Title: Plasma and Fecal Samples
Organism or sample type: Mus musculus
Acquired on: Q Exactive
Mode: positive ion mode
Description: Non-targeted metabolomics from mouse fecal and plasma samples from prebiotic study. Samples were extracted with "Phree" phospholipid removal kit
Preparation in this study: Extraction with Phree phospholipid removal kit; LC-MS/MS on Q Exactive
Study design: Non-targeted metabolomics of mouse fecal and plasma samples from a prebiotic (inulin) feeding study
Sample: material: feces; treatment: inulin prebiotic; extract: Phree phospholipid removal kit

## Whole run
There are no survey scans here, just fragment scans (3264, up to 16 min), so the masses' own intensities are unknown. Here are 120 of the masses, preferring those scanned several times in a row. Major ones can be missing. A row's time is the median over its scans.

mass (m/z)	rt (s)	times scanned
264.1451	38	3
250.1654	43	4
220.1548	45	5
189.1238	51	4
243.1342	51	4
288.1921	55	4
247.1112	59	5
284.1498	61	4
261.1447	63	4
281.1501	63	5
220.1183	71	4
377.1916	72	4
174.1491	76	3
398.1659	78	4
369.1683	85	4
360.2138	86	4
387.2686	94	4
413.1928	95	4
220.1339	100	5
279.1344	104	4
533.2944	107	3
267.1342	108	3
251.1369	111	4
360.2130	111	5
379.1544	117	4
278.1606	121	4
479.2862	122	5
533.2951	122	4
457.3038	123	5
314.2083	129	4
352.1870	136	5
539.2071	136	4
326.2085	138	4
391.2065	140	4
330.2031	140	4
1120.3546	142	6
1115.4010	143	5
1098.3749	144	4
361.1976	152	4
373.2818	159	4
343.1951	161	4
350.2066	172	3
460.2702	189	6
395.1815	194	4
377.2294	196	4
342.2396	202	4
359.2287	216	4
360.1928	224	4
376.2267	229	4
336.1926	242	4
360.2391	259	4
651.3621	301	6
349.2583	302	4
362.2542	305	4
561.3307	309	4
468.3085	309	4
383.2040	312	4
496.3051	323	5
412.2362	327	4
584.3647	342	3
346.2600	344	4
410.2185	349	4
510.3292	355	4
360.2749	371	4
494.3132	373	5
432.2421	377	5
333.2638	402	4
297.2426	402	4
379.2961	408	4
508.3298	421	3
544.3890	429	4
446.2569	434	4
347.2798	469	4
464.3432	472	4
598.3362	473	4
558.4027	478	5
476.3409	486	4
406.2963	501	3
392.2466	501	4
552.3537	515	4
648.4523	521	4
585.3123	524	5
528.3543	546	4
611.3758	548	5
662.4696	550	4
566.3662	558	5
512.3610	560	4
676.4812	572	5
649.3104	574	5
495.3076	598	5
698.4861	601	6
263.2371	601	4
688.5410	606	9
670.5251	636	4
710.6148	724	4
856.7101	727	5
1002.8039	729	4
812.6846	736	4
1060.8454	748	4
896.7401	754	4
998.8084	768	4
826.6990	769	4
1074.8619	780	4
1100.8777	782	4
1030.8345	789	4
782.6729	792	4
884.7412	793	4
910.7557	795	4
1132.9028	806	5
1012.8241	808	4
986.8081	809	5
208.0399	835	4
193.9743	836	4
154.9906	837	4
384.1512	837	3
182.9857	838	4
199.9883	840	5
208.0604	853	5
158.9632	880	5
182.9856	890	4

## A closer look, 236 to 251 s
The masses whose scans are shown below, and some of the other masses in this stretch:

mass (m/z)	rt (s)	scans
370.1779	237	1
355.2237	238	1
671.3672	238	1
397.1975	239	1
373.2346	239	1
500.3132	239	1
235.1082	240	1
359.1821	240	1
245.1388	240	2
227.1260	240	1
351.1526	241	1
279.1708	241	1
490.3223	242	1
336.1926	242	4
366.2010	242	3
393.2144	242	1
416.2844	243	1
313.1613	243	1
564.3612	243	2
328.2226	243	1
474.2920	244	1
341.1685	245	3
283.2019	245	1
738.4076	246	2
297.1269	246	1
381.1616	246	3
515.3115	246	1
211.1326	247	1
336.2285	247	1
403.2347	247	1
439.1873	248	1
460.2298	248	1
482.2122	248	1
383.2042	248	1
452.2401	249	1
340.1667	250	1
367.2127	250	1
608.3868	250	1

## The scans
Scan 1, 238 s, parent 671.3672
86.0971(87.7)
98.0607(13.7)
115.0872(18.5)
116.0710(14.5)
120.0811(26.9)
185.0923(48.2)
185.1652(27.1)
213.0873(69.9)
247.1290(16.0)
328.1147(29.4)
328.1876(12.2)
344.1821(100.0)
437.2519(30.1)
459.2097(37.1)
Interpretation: Low-mass fragments fit 120.0811 C8H10N+, 116.0710 C5H10NO2+, 115.0872 C5H11N2O+, 98.0607 C5H8NO+, 86.0971 C5H12N+. Commonly read as 120.0811 (phenylalanine immonium), 86.0971 (leucine or isoleucine immonium), though other structures fit. Formula: undetermined. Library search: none.

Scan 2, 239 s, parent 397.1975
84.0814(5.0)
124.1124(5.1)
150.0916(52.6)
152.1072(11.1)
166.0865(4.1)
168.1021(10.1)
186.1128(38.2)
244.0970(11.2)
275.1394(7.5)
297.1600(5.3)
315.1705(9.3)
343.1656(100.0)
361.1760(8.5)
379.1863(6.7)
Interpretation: Assigned product ions: 343.1656 C19H23N2O4+, 186.1128 C9H16NO3+, 152.1072 C9H14NO+, 150.0916 C9H12NO+. Ion C19H29N2O7+, likely [M+H]+ of C19H28N2O7; structure open. Confidence 0.92. Class: Carboxylic acids and derivatives.

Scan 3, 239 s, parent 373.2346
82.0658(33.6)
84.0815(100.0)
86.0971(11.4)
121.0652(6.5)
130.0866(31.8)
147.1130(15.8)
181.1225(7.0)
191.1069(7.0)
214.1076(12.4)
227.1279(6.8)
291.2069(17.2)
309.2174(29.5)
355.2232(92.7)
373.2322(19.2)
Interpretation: Fragment formulas: 355.2232 C18H31N2O5+, 84.0815 C5H10N+. Ion C18H33N2O6+, likely [M+H]+ of C18H32N2O6; structure open. Confidence 0.94.

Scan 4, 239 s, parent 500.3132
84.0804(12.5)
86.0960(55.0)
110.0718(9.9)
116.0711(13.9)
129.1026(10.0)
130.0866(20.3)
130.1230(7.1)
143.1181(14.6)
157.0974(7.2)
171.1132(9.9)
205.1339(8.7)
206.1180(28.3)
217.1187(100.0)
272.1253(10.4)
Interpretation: Low-mass fragments fit 116.0711 C5H10NO2+, 86.0960 C5H12N+, 84.0804 C5H10N+. Commonly read as 86.0960 (leucine or isoleucine immonium), though other structures fit. Formula: undetermined. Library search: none.

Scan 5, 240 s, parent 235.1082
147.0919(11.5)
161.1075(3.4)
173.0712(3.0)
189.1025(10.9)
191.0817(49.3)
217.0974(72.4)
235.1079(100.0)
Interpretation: Mass differences fit H2O to 217.0974, CH2O2 to 189.1025. Peaks explained: 217.0974 C12H13N2O2+, 191.0817 C10H11N2O2+, 147.0919 C9H11N2+. [M+H]+ of C12H14N2O3; best candidate, uncertain: 4-(2-hydroxyethyl)-6,7-dimethyl-1H-quinoxaline-2,3-dione, Cc1cc2[nH]c(=O)c(=O)n(CCO)c2cc1C. Confidence 0.56.
Possible structures for C12H14N2O3 [M+H]+ (probability): 4-(2-hydroxyethyl)-6,7-dimethyl-1H-quinoxaline-2,3-dione, Cc1cc2[nH]c(=O)c(=O)n(CCO)c2cc1C: 0.56; something else: 0.44

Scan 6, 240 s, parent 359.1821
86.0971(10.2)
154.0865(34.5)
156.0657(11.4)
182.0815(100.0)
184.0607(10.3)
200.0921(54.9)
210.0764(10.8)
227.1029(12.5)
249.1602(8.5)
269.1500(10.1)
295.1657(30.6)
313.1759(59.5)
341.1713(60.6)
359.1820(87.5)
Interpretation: Assigned ions: 341.1713 C16H25N2O6+, 313.1759 C15H25N2O5+, 182.0815 C9H12NO3+. Ion C16H27N2O7+, likely [M+H]+ of C16H26N2O7; structure open. Confidence 0.96.

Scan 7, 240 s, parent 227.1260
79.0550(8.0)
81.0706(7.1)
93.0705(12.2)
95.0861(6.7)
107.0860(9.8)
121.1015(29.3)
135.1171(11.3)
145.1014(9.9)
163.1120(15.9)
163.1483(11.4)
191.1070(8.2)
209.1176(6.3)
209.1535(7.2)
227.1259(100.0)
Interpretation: Formula: undetermined. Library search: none.

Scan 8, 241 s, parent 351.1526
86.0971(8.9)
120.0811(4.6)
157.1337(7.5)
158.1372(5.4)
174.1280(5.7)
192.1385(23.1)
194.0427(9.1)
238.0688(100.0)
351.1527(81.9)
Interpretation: Peaks explained: 238.0688 C9H13NNaO5+, 194.0427 C7H9NNaO4+, 192.1385 C12H18NO+, 86.0971 C5H12N+. Ion C15H24N2NaO6+, likely [M+Na]+ of C15H24N2O6; structure open. Confidence 0.82.

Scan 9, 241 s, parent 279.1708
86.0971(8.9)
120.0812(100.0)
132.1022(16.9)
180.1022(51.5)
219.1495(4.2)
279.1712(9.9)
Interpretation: Assigned ions: 219.1495 C13H19N2O+, 180.1022 C10H14NO2+, 132.1022 C6H14NO2+, 120.0812 C8H10N+, 86.0971 C5H12N+. Ion C15H23N2O3+, likely [M+H]+ of C15H22N2O3; structure open. Confidence 0.96.
Possible structures for C15H22N2O3 [M+H]+ (probability): COC(=O)C(Cc1ccccc1)NC(=O)C(N)C(C)C: 0.19; something else: 0.81

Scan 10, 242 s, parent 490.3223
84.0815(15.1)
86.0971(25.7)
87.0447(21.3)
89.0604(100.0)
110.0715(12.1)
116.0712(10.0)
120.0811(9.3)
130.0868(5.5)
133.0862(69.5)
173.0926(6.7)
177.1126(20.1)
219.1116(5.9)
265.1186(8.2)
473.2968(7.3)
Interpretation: The ion is C21H48NO11+. Confidence 0.95. Class: Organooxygen compounds. A better scan would help confirm this.

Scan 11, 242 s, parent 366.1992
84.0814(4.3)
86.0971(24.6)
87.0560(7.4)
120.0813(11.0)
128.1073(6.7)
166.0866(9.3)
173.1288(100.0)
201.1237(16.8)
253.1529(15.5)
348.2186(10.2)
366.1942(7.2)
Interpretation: Low-mass fragments fit 120.0813 C8H10N+, 87.0560 C3H7N2O+, 86.0971 C5H12N+. Commonly read as 86.0971 (leucine or isoleucine immonium), though other structures fit. Formula: undetermined. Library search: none.

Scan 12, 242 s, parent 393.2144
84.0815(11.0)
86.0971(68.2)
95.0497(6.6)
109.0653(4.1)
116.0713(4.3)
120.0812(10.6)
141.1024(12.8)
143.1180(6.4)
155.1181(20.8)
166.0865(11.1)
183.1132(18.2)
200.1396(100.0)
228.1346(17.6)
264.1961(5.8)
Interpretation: Assigned ions: 200.1396 C9H18N3O2+, 183.1132 C9H15N2O2+, 155.1181 C8H15N2O+, 86.0971 C5H12N+. [M+H]+ of C19H28N4O5; a weak lead is Asn-Ile-Phe, CCC(C)C(NC(=O)C(N)CC(N)=O)C(=O)NC(Cc1ccccc1)C(=O)O or something close to it. Confidence 0.52.
Possible structures for C19H28N4O5 [M+H]+ (probability): Asn-Ile-Phe, CCC(C)C(NC(=O)C(N)CC(N)=O)C(=O)NC(Cc1ccccc1)C(=O)O: 0.09; Asn-Leu-Phe, CC(C)CC(NC(=O)C(N)CC(N)=O)C(=O)NC(Cc1ccccc1)C(=O)O: 0.08; something else: 0.83

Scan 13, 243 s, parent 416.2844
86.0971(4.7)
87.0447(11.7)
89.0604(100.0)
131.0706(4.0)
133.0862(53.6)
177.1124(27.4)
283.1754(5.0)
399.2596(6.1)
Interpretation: Fragments: 177.1124 C8H17O4+, 133.0862 C6H13O3+, 89.0604 C4H9O2+. Ion C18H42NO9+, likely [M+NH4]+ of C18H38O9; structure open. Confidence 0.80.
Possible structures for C18H38O9 [M+NH4]+ (probability): 3,6,9,12,15,18,21,24-octaoxahexacosan-1-ol, CCOCCOCCOCCOCCOCCOCCOCCOCCO: 0.23; something else: 0.77

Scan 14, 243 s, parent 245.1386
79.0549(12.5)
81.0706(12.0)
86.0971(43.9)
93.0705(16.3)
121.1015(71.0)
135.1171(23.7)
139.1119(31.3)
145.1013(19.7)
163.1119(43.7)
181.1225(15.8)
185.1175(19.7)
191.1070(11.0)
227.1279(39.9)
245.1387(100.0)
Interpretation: Mass differences fit H2O to 227.1279, 3 H2O to 191.1070, C2H4O2 to 185.1175, CH2O2 + H2O to 181.1225. Low-mass fragments fit 135.1171 C10H15+, 121.1015 C9H13+, 93.0705 C7H9+, 86.0971 C5H12N+, 79.0549 C6H7+. Commonly read as 86.0971 (leucine or isoleucine immonium), though other structures fit. Ranked ion formulas (unconfirmed): C13H17N4O+ 0.08. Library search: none.

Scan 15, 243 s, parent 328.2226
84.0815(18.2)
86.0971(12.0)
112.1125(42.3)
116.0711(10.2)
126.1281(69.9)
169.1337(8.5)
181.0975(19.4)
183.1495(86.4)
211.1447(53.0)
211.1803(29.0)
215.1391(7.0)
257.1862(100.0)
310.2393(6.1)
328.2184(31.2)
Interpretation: Low-mass fragments fit 126.1281 C8H16N+, 116.0711 C5H10NO2+, 112.1125 C7H14N+, 86.0971 C5H12N+, 84.0815 C5H10N+. Commonly read as 84.0815 (lysine or pipecolate immonium), though other structures fit. Ranked ion formulas (unconfirmed): C16H30N3O4+ 0.32. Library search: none.

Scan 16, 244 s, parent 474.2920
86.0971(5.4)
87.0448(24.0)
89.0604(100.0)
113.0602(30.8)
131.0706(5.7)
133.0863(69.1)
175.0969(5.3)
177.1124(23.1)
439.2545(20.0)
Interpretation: Mass differences fit H2O + NH3 to 439.2545. Assigned ions: 133.0863 C6H13O3+, 113.0602 C6H9O2+, 89.0604 C4H9O2+. Ion C20H44NO11+, likely [M+NH4]+ of C20H40O11; structure open. Confidence 0.90.
Possible structures for C20H40O11 [M+NH4]+ (probability): O=C(O)CCCOCCOCCOCCOCCOCCOCCOCCOCCO (in silico): 0.07; COC(=O)CCOCCOCCOCCOCCOCCOCCOCCOCCO: 0.06; something else: 0.87

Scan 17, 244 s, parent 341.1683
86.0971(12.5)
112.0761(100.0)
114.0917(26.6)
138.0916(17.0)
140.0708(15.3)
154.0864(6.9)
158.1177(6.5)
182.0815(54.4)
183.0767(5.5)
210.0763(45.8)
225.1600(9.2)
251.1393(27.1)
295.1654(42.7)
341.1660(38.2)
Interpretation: Ion formula probably C16H25N2O6+. Confidence 0.89.

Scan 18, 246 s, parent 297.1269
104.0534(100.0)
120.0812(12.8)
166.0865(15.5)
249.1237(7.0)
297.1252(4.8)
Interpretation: Peaks explained: 249.1237 C13H17N2O3+, 166.0865 C9H12NO2+, 120.0812 C8H10N+, 104.0534 C4H10NS+. C14H20N2O3S, [M+H]+: H-Met-Phe-OH or an isomer (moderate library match). CSCCC(N)C(=O)NC(Cc1ccccc1)C(=O)O

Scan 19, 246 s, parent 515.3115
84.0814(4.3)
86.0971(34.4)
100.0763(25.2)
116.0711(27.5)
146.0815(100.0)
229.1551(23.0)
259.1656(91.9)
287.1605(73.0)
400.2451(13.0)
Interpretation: Low-mass fragments fit 146.0815 C6H12NO3+, 116.0711 C5H10NO2+, 100.0763 C5H10NO+, 86.0971 C5H12N+. Commonly read as 86.0971 (leucine or isoleucine immonium), though other structures fit. Ranked ion formulas (unconfirmed): C29H43N2O6+ 0.37. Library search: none.

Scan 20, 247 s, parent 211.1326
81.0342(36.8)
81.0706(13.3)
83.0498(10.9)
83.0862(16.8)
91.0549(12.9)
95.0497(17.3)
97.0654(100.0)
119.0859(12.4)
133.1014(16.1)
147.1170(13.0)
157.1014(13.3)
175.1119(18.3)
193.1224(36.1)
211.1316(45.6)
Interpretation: Assigned ions: 193.1224 C12H17O2+, 175.1119 C12H15O+, 97.0654 C6H9O+, 95.0497 C6H7O+, 83.0862 C6H11+, 81.0342 C5H5O+. The ion is C12H19O3+. Confidence 1.00.

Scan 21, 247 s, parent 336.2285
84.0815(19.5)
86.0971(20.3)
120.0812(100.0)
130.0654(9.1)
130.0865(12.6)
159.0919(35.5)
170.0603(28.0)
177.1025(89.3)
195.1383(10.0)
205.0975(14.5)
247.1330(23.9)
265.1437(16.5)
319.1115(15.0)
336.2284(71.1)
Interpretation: Fragments: 177.1025 C10H13N2O+, 170.0603 C11H8NO+, 159.0919 C10H11N2+, 120.0812 C8H10N+. Ion formula probably C18H30N3O3+. Confidence 0.51.

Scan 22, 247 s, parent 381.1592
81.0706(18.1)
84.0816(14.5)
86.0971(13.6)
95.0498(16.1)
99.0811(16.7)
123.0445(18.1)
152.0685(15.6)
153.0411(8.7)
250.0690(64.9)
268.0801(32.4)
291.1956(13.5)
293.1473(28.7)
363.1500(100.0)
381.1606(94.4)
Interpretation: Mass differences fit H2O to 363.1500. Low-mass fragments fit 99.0811 C6H11O+, 95.0498 C6H7O+, 86.0971 C5H12N+, 84.0816 C5H10N+, 81.0706 C6H9+. Ranked ion formulas (unconfirmed): C17H25N4O4S+ 0.23. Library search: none.

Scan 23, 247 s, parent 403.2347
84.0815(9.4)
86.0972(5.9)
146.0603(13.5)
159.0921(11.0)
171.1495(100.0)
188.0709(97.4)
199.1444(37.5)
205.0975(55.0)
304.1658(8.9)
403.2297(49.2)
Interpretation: Assigned ions: 205.0975 C11H13N2O2+, 199.1444 C10H19N2O2+, 188.0709 C11H10NO2+, 171.1495 C9H19N2O+, 159.0921 C10H11N2+, 146.0603 C9H8NO+. Ion C21H31N4O4+, likely [M+H]+ of C21H30N4O4; structure open. Confidence 0.96.

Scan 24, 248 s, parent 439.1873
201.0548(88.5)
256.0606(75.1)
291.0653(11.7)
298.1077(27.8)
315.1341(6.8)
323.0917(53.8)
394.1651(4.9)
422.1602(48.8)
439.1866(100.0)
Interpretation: Fragments: 323.0917 C19H15O5+, 256.0606 C14H10NO4+, 201.0548 C12H9O3+. The ion is C24H27N2O6+. Confidence 0.97.

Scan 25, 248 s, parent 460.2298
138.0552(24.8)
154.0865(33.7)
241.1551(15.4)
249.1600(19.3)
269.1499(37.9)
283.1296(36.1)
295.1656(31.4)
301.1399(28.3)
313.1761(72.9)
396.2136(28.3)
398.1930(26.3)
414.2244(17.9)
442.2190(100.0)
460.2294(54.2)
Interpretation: Mass differences fit H2O to 442.2190, CH2O2 to 414.2244, CH2O2 + H2O to 396.2136. Ranked ion formulas (unconfirmed): C20H34N3O9+ 0.79. If right, neutral C20H33N3O9, [M+H]+. Under C20H34N3O9+: assigned ions: 442.2190 C20H32N3O8+, 313.1761 C15H25N2O5+, 283.1296 C13H19N2O5+, 269.1499 C13H21N2O4+. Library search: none.

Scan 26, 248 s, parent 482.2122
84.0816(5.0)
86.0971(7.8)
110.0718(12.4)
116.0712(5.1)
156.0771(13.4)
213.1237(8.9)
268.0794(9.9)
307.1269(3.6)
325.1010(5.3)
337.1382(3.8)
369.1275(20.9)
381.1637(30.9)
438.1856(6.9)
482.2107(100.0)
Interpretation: Fragments: 381.1637 C16H26N2NaO7+, 369.1275 C14H22N2NaO8+. Ion formula probably C20H33N3NaO9+. Confidence 0.57.

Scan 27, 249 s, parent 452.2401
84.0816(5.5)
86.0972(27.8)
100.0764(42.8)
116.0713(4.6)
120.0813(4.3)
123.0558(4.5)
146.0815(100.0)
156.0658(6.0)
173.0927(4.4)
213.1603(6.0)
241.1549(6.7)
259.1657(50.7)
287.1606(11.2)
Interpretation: Peaks explained: 259.1657 C12H23N2O4+, 146.0815 C6H12NO3+, 100.0764 C5H10NO+, 86.0972 C5H12N+. Ion C22H34N3O7+, likely [M+H]+ of C22H33N3O7; structure open. Confidence 0.89.

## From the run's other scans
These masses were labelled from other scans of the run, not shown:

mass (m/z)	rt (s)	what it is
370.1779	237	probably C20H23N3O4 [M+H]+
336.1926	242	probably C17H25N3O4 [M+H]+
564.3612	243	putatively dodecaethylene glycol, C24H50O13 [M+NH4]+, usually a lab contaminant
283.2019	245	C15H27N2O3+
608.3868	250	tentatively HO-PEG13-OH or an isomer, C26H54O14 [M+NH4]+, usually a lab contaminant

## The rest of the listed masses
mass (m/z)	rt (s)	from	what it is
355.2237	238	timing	probably [M+H-H2O]+ of the molecule that gives 373.2346 (C18H32N2O6)
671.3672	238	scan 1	unknown
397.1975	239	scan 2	probably C19H28N2O7 [M+H]+
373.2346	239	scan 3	probably C18H32N2O6 [M+H]+
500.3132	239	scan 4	unknown
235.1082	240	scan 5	tentatively 4-(2-hydroxyethyl)-6,7-dimethyl-1H-quinoxaline-2,3-dione, C12H14N2O3 [M+H]+
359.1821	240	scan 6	probably C16H26N2O7 [M+H]+
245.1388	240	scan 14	unknown
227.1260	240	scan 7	unknown
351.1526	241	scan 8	probably C15H24N2O6 [M+Na]+
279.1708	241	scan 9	probably C15H22N2O3 [M+H]+
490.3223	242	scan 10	probably C21H48NO11+
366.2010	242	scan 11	unknown
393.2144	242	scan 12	tentatively Asn-Ile-Phe or an isomer, C19H28N4O5 [M+H]+
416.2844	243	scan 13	probably C18H38O9 [M+NH4]+
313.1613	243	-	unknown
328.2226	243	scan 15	unknown
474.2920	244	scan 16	probably C20H40O11 [M+NH4]+
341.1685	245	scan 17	tentatively C16H25N2O6+
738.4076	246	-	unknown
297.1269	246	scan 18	tentatively H-Met-Phe-OH or an isomer, C14H20N2O3S [M+H]+
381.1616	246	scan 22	unknown
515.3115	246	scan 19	unknown
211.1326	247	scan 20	C12H19O3+
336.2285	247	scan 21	tentatively C18H30N3O3+
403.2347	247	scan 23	probably C21H30N4O4 [M+H]+
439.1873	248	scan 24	C24H27N2O6+
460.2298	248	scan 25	unknown
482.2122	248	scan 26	tentatively C20H33N3NaO9+
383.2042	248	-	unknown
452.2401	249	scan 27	probably C22H33N3O7 [M+H]+
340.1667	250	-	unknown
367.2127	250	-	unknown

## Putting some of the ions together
- At 239 s, 2 masses probably come from one molecule, C18H32N2O6: 373.2346 [M+H]+ and 355.2237 [M+H-H2O]+.